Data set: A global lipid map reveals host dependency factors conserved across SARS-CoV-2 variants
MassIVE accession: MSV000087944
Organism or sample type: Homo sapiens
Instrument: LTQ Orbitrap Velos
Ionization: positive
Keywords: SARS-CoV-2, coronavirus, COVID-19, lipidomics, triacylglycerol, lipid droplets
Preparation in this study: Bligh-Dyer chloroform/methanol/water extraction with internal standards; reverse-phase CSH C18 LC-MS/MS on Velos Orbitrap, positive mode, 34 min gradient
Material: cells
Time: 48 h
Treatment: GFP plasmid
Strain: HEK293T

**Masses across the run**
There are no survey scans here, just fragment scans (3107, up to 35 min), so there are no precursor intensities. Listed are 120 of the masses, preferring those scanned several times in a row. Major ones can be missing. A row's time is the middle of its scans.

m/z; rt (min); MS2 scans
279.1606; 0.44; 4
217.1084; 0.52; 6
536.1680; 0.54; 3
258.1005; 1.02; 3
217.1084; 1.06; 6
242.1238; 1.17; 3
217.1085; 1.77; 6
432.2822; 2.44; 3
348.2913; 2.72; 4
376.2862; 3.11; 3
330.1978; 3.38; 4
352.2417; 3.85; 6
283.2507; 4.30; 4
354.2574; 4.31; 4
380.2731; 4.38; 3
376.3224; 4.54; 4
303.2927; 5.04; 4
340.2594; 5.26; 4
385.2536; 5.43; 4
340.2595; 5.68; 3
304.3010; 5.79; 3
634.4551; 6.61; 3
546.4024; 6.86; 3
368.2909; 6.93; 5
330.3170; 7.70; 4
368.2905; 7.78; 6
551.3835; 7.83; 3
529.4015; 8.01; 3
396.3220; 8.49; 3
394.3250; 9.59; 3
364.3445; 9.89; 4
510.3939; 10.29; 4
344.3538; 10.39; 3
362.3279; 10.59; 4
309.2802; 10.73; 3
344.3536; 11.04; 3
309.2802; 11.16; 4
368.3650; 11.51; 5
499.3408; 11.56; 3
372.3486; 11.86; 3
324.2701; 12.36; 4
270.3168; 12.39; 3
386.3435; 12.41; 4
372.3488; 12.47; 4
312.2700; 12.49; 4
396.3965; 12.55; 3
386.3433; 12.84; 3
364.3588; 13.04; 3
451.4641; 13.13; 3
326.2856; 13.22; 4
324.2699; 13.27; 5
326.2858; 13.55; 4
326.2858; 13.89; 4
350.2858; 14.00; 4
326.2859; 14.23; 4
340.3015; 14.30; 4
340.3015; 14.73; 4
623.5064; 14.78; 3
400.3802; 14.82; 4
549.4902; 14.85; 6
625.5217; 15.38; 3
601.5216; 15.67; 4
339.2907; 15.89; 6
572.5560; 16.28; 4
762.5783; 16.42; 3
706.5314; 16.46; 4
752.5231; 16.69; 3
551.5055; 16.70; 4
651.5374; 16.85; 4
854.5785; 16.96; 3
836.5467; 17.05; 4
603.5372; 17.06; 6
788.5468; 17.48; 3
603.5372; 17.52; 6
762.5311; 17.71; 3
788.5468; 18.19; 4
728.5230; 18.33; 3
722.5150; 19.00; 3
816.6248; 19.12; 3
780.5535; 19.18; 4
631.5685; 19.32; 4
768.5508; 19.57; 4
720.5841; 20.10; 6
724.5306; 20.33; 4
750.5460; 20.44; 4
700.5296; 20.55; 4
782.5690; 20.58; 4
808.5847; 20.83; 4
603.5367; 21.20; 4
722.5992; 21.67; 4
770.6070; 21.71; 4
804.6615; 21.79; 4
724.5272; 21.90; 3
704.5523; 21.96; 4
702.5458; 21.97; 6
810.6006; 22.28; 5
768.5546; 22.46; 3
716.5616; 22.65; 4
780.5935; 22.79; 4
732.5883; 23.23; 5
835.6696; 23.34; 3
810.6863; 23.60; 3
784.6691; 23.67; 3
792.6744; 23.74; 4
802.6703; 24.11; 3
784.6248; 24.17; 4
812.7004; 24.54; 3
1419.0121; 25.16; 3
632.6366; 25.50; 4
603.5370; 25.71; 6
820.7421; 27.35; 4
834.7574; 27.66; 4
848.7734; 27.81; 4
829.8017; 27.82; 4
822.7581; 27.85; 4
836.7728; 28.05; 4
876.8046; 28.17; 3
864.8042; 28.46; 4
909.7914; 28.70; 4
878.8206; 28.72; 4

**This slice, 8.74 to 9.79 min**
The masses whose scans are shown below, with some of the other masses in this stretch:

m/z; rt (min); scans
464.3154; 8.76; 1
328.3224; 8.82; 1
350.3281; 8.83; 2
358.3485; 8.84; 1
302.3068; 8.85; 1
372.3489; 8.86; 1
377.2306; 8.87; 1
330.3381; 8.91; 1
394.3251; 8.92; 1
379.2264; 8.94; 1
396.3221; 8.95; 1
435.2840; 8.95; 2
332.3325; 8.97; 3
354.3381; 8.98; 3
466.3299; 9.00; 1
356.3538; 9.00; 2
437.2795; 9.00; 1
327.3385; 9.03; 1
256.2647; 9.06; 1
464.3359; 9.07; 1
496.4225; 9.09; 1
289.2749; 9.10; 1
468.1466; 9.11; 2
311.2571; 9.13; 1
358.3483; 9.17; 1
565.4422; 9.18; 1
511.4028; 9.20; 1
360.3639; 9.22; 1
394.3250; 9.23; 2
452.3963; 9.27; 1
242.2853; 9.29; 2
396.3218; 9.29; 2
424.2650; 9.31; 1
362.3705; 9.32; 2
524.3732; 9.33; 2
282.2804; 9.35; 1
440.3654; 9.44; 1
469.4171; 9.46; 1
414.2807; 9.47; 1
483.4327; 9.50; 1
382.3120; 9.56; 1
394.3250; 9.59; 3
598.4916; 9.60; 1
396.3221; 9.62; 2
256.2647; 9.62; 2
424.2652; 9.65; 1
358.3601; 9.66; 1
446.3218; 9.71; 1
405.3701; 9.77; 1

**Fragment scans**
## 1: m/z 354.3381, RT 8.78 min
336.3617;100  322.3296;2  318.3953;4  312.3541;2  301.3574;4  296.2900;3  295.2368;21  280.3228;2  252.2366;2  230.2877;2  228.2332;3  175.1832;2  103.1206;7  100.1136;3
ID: Best ion formula, uncertain: C22H44NO2+. Some main peaks are unassigned, so the spectrum may be mixed.

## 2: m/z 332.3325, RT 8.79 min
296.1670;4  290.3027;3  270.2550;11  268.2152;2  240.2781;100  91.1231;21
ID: Best ion formula, uncertain: C23H42N+. Some main peaks are unassigned, so the spectrum may be mixed.

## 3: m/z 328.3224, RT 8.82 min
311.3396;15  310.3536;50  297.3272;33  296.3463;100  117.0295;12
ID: Composition C20H42NO2+; not identified further. Some main peaks are unassigned, so the spectrum may be mixed.

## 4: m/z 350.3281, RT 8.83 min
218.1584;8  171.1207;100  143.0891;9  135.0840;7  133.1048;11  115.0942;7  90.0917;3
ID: Best ion formula, uncertain: C19H44NO4+. Another ion of the same compound would help confirm this. Some main peaks are unassigned, so the spectrum may be mixed.

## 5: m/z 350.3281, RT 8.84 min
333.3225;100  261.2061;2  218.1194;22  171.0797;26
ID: Best ion formula, uncertain: C19H44NO4+. Another ion of the same compound would help confirm this.

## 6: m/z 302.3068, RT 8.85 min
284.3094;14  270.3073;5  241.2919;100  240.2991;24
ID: Best ion formula, uncertain: C18H40NO2+. Some main peaks are unassigned, so the spectrum may be mixed.

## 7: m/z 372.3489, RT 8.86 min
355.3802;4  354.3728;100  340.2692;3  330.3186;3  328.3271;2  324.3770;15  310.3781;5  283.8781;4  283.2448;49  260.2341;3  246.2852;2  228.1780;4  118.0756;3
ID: Best ion formula, uncertain: C22H46NO3+. This scan alone may not settle the call. Some main peaks are unassigned, so the spectrum may be mixed.

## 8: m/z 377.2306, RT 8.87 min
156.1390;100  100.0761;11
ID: Small ions: 156.1390 C9H18NO+, 100.0761 C5H10NO+.

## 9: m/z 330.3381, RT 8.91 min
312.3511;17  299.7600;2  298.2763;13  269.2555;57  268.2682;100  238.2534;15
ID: Best ion formula, uncertain: C20H44NO2+. Some main peaks are unassigned, so the spectrum may be mixed.

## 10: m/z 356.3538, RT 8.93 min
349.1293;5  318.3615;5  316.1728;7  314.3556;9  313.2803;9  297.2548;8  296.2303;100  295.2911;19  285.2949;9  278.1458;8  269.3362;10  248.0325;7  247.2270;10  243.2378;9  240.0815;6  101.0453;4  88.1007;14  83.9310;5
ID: Best ion formula, uncertain: C22H46NO2+. Some main peaks are unassigned, so the spectrum may be mixed.

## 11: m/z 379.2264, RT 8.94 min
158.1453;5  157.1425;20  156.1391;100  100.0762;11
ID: Small ions: 156.1391 C9H18NO+, 100.0762 C5H10NO+.

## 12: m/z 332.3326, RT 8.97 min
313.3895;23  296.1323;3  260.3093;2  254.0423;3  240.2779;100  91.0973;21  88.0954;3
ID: Composition C23H42N+; not identified further. This scan alone may not settle the call. Some main peaks are unassigned, so the spectrum may be mixed.

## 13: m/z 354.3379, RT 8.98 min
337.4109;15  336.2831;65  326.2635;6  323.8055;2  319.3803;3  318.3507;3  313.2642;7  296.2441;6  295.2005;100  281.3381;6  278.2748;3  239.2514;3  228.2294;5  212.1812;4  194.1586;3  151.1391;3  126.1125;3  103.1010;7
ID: Best ion formula, uncertain: C22H44NO2+. This scan alone may not settle the call. Some main peaks are unassigned, so the spectrum may be mixed.

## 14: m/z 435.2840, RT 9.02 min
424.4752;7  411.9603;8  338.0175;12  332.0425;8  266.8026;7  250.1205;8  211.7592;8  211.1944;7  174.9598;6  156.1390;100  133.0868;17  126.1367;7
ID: Small ions: 156.1390 C9H18NO+, 133.0868 C6H13O3+.

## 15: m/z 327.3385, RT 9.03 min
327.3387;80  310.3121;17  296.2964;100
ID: Likely formula C20H42N2O ([M+H]+, ion C20H43N2O+).
Peak formulas, by exact mass:
  296.2964 C19H38NO+ loss of CH5N
  310.3121 C20H40NO+ loss of NH3
  327.3387 C20H43N2O+ (precursor)
Candidates for C20H42N2O [M+H]+, with the chance of each:
  N-[3-(methylamino)propyl]hexadecanamide, CCCCCCCCCCCCCCCC(=O)NCCCNC (0.29)
  not listed (0.71)

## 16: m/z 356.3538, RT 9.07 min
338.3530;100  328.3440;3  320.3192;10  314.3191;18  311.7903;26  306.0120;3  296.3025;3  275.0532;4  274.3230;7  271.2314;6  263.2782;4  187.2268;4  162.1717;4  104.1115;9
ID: Composition C22H46NO2+; not identified further. Some main peaks are unassigned, so the spectrum may be mixed.

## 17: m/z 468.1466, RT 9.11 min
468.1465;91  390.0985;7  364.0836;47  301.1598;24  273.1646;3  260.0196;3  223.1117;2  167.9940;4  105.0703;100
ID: Best ion formula, uncertain: C29H26NOS2+.
Peak formulas, by exact mass:
  105.0703 C8H9+
  167.9940 C7H6NS2+
  301.1598 C22H21O+ loss of C7H5NS2
  364.0836 C21H18NOS2+ loss of C8H8
  390.0985 C23H20NOS2+ loss of C6H6
  468.1465 C29H26NOS2+ (precursor)

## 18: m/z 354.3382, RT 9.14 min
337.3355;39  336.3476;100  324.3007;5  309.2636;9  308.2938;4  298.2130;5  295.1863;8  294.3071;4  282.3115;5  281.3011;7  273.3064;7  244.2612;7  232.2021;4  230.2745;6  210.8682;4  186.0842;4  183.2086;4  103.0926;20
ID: Best ion formula, uncertain: C22H44NO2+. This scan alone may not settle the call. Some main peaks are unassigned, so the spectrum may be mixed.

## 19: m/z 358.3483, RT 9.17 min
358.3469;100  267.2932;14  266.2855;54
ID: Composition C25H44N+; not identified further.
Peak formulas, by exact mass:
  266.2855 C18H36N+ loss of C7H8
  358.3469 C25H44N+ (precursor)

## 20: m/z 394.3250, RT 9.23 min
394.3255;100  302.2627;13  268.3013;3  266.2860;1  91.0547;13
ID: Likely formula C25H45ClN ([M]+, ion C25H45ClN+).
Peak formulas, by exact mass:
  91.0547 C7H7+
  266.2860 C18H36N+ loss of C7H9Cl
  268.3013 C18H38N+ loss of C7H7Cl
  302.2627 C18H37ClN+ loss of C7H8
  394.3255 C25H45ClN+ (precursor)
Candidates for C25H45ClN [M]+, with the chance of each:
  benzyl-(16-chlorohexadecyl)-dimethylazanium, C[N+](C)(CCCCCCCCCCCCCCCCCl)Cc1ccccc1 (0.25)
  benzyl-(1-chlorohexadecyl)-dimethylazanium, CCCCCCCCCCCCCCCC(Cl)[N+](C)(C)Cc1ccccc1 (0.04)
  CCCCCCCCCCCCCCC(Cl)C[N+](C)(C)Cc1ccccc1 (in silico) (0.04)
  CCCCCCCCCCCCCCCC[N+](C)(CCl)Cc1ccccc1 (in silico) (0.04)
  not listed (0.63)

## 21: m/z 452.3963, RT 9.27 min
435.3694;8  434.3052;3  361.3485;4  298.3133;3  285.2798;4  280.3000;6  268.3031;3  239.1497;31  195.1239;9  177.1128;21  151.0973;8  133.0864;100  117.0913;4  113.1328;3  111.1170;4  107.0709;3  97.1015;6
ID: Likely formula C24H50O6 ([M+NH4]+, ion C24H54NO6+). Class: Organooxygen compounds.
Peak formulas, by exact mass:
  97.1015 C7H13+
  151.0973 C6H15O4+
  195.1239 C8H19O5+
  239.1497 C10H23O6+
  435.3694 C24H51O6+ loss of NH3
Candidates for C24H50O6 [M+NH4]+, with the chance of each:
  CCCCCCCCCCCCCCOCCOCCOCCOCCOCCO (0.55)
  not listed (0.45)

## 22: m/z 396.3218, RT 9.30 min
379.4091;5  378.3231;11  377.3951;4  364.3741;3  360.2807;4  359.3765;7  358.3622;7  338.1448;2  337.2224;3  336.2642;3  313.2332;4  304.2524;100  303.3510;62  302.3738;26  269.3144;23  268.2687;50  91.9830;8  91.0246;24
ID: Best ion formula, uncertain: C25H45ClN+. The selected precursor is its M+2 isotope peak.

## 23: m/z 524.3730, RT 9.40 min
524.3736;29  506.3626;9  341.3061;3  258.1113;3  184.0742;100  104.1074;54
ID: LPC 18:0, C26H54NO7P, [M+H]+; lysophosphatidylcholine by its class-specific fragments.
Peak formulas, by exact mass:
  104.1074 C5H14NO+
  184.0742 C5H15NO4P+
  506.3626 C26H53NO6P+ loss of H2O
  524.3736 C26H55NO7P+ (precursor)

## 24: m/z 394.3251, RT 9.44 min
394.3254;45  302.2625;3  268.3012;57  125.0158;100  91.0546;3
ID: Composition C25H45ClN+; not identified further. Class: Benzene and substituted derivatives.
Peak formulas, by exact mass:
  125.0158 C7H6Cl+
  268.3012 C18H38N+ loss of C7H7Cl
  394.3254 C25H45ClN+ (precursor)

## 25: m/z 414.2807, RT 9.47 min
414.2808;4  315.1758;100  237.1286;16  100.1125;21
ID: Likely formula C29H35NO ([M+H]+, ion C29H36NO+). Class: Benzene and substituted derivatives.
Peak formulas, by exact mass:
  100.1125 C6H14N+
  237.1286 C17H17O+ loss of C12H19N
  315.1758 C23H23O+ loss of C6H13N
  414.2808 C29H36NO+ (precursor)

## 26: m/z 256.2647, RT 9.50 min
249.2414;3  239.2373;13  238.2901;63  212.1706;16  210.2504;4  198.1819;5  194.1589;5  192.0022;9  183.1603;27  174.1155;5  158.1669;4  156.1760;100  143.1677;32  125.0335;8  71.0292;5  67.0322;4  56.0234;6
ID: Composition C16H34NO+; not identified further.
Peak formulas, by exact mass:
  156.1760 C10H22N+ loss of C6H12O
  239.2373 C16H31O+ loss of NH3

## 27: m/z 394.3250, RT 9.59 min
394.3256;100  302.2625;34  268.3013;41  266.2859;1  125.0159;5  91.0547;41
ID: Likely formula C25H45ClN ([M]+, ion C25H45ClN+). Class: Benzene and substituted derivatives.
Peak formulas, by exact mass:
  91.0547 C7H7+
  125.0159 C7H6Cl+
  268.3013 C18H38N+ loss of C7H7Cl
  302.2625 C18H37ClN+ loss of C7H8
  394.3256 C25H45ClN+ (precursor)
Candidates for C25H45ClN [M]+, with the chance of each:
  benzyl-(16-chlorohexadecyl)-dimethylazanium, C[N+](C)(CCCCCCCCCCCCCCCCCl)Cc1ccccc1 (0.25)
  benzyl-(1-chlorohexadecyl)-dimethylazanium, CCCCCCCCCCCCCCCC(Cl)[N+](C)(C)Cc1ccccc1 (0.04)
  CCCCCCCCCCCCCCC(Cl)C[N+](C)(C)Cc1ccccc1 (in silico) (0.04)
  CCCCCCCCCCCCCCCC[N+](C)(CCl)Cc1ccccc1 (in silico) (0.04)
  not listed (0.63)

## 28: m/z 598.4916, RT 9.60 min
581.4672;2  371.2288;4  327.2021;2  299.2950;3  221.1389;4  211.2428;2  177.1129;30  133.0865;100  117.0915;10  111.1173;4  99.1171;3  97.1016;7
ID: Likely formula C31H64O9 ([M+NH4]+, ion C31H68NO9+). Class: Organooxygen compounds.
Peak formulas, by exact mass:
  97.1016 C7H13+
  111.1173 C8H15+
  117.0915 C6H13O2+
Candidates for C31H64O9 [M+NH4]+, with the chance of each:
  CCCCCCCCCCCCCCCOCCOCCOCCOCCOCCOCCOCCOCCO (0.48)
  CC(C)CCCC(C)CCCC(C)CCOCCOCCOCCOCCOCCOCCOCCOCCO (0.07)
  not listed (0.45)

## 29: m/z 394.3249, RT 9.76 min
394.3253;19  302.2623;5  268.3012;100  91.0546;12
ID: Composition C25H45ClN+; not identified further. Class: Benzene and substituted derivatives.
Peak formulas, by exact mass:
  91.0546 C7H7+
  268.3012 C18H38N+ loss of C7H7Cl
  302.2623 C18H37ClN+ loss of C7H8
  394.3253 C25H45ClN+ (precursor)

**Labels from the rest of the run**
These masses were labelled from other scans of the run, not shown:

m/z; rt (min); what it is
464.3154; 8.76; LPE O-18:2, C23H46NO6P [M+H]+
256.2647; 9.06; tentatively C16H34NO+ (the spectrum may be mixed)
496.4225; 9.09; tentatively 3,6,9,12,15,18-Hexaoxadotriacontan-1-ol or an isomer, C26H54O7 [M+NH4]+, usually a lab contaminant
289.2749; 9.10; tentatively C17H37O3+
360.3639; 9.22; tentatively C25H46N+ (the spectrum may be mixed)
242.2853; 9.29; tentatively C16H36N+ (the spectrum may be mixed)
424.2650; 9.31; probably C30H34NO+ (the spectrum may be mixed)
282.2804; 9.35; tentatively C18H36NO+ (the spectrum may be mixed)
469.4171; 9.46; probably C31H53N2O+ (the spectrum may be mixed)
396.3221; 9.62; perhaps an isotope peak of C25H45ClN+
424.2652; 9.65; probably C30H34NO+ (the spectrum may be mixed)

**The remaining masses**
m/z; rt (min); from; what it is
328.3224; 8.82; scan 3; probably C20H42NO2+ (the spectrum may be mixed)
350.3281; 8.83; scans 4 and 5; tentatively C19H44NO4+ (the spectrum may be mixed)
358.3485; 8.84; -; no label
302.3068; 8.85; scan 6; tentatively C18H40NO2+ (the spectrum may be mixed)
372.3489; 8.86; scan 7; tentatively C22H46NO3+ (the spectrum may be mixed)
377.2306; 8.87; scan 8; no label
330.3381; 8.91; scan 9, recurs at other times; tentatively C20H44NO2+ (the spectrum may be mixed) (perhaps background, or a peak's tail)
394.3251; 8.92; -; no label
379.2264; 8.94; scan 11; no label
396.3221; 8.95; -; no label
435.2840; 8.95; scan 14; no label
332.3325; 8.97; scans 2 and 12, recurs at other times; tentatively C23H42N+ (the spectrum may be mixed) (perhaps background, or a peak's tail)
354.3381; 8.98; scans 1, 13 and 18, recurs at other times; tentatively C22H44NO2+ (the spectrum may be mixed) (perhaps background, or a peak's tail)
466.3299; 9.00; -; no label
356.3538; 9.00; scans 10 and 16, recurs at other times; tentatively C22H46NO2+ (the spectrum may be mixed) (perhaps background, or a peak's tail)
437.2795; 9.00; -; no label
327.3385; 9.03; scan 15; probably C20H42N2O [M+H]+
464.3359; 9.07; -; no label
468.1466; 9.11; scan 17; tentatively C29H26NOS2+
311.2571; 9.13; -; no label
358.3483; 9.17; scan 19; C25H44N+
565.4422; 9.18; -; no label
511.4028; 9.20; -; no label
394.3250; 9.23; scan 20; probably C25H45ClN [M]+
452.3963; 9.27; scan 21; probably C24H50O6 [M+NH4]+
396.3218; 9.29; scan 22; perhaps an isotope peak of C25H45ClN+
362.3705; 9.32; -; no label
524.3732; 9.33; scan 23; LPC 18:0, C26H54NO7P [M+H]+
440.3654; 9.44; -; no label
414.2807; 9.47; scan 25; probably C29H35NO [M+H]+
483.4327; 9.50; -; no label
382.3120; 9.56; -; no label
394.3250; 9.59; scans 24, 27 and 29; probably C25H45ClN [M]+
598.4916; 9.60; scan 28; probably C31H64O9 [M+NH4]+
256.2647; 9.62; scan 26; C16H34NO+
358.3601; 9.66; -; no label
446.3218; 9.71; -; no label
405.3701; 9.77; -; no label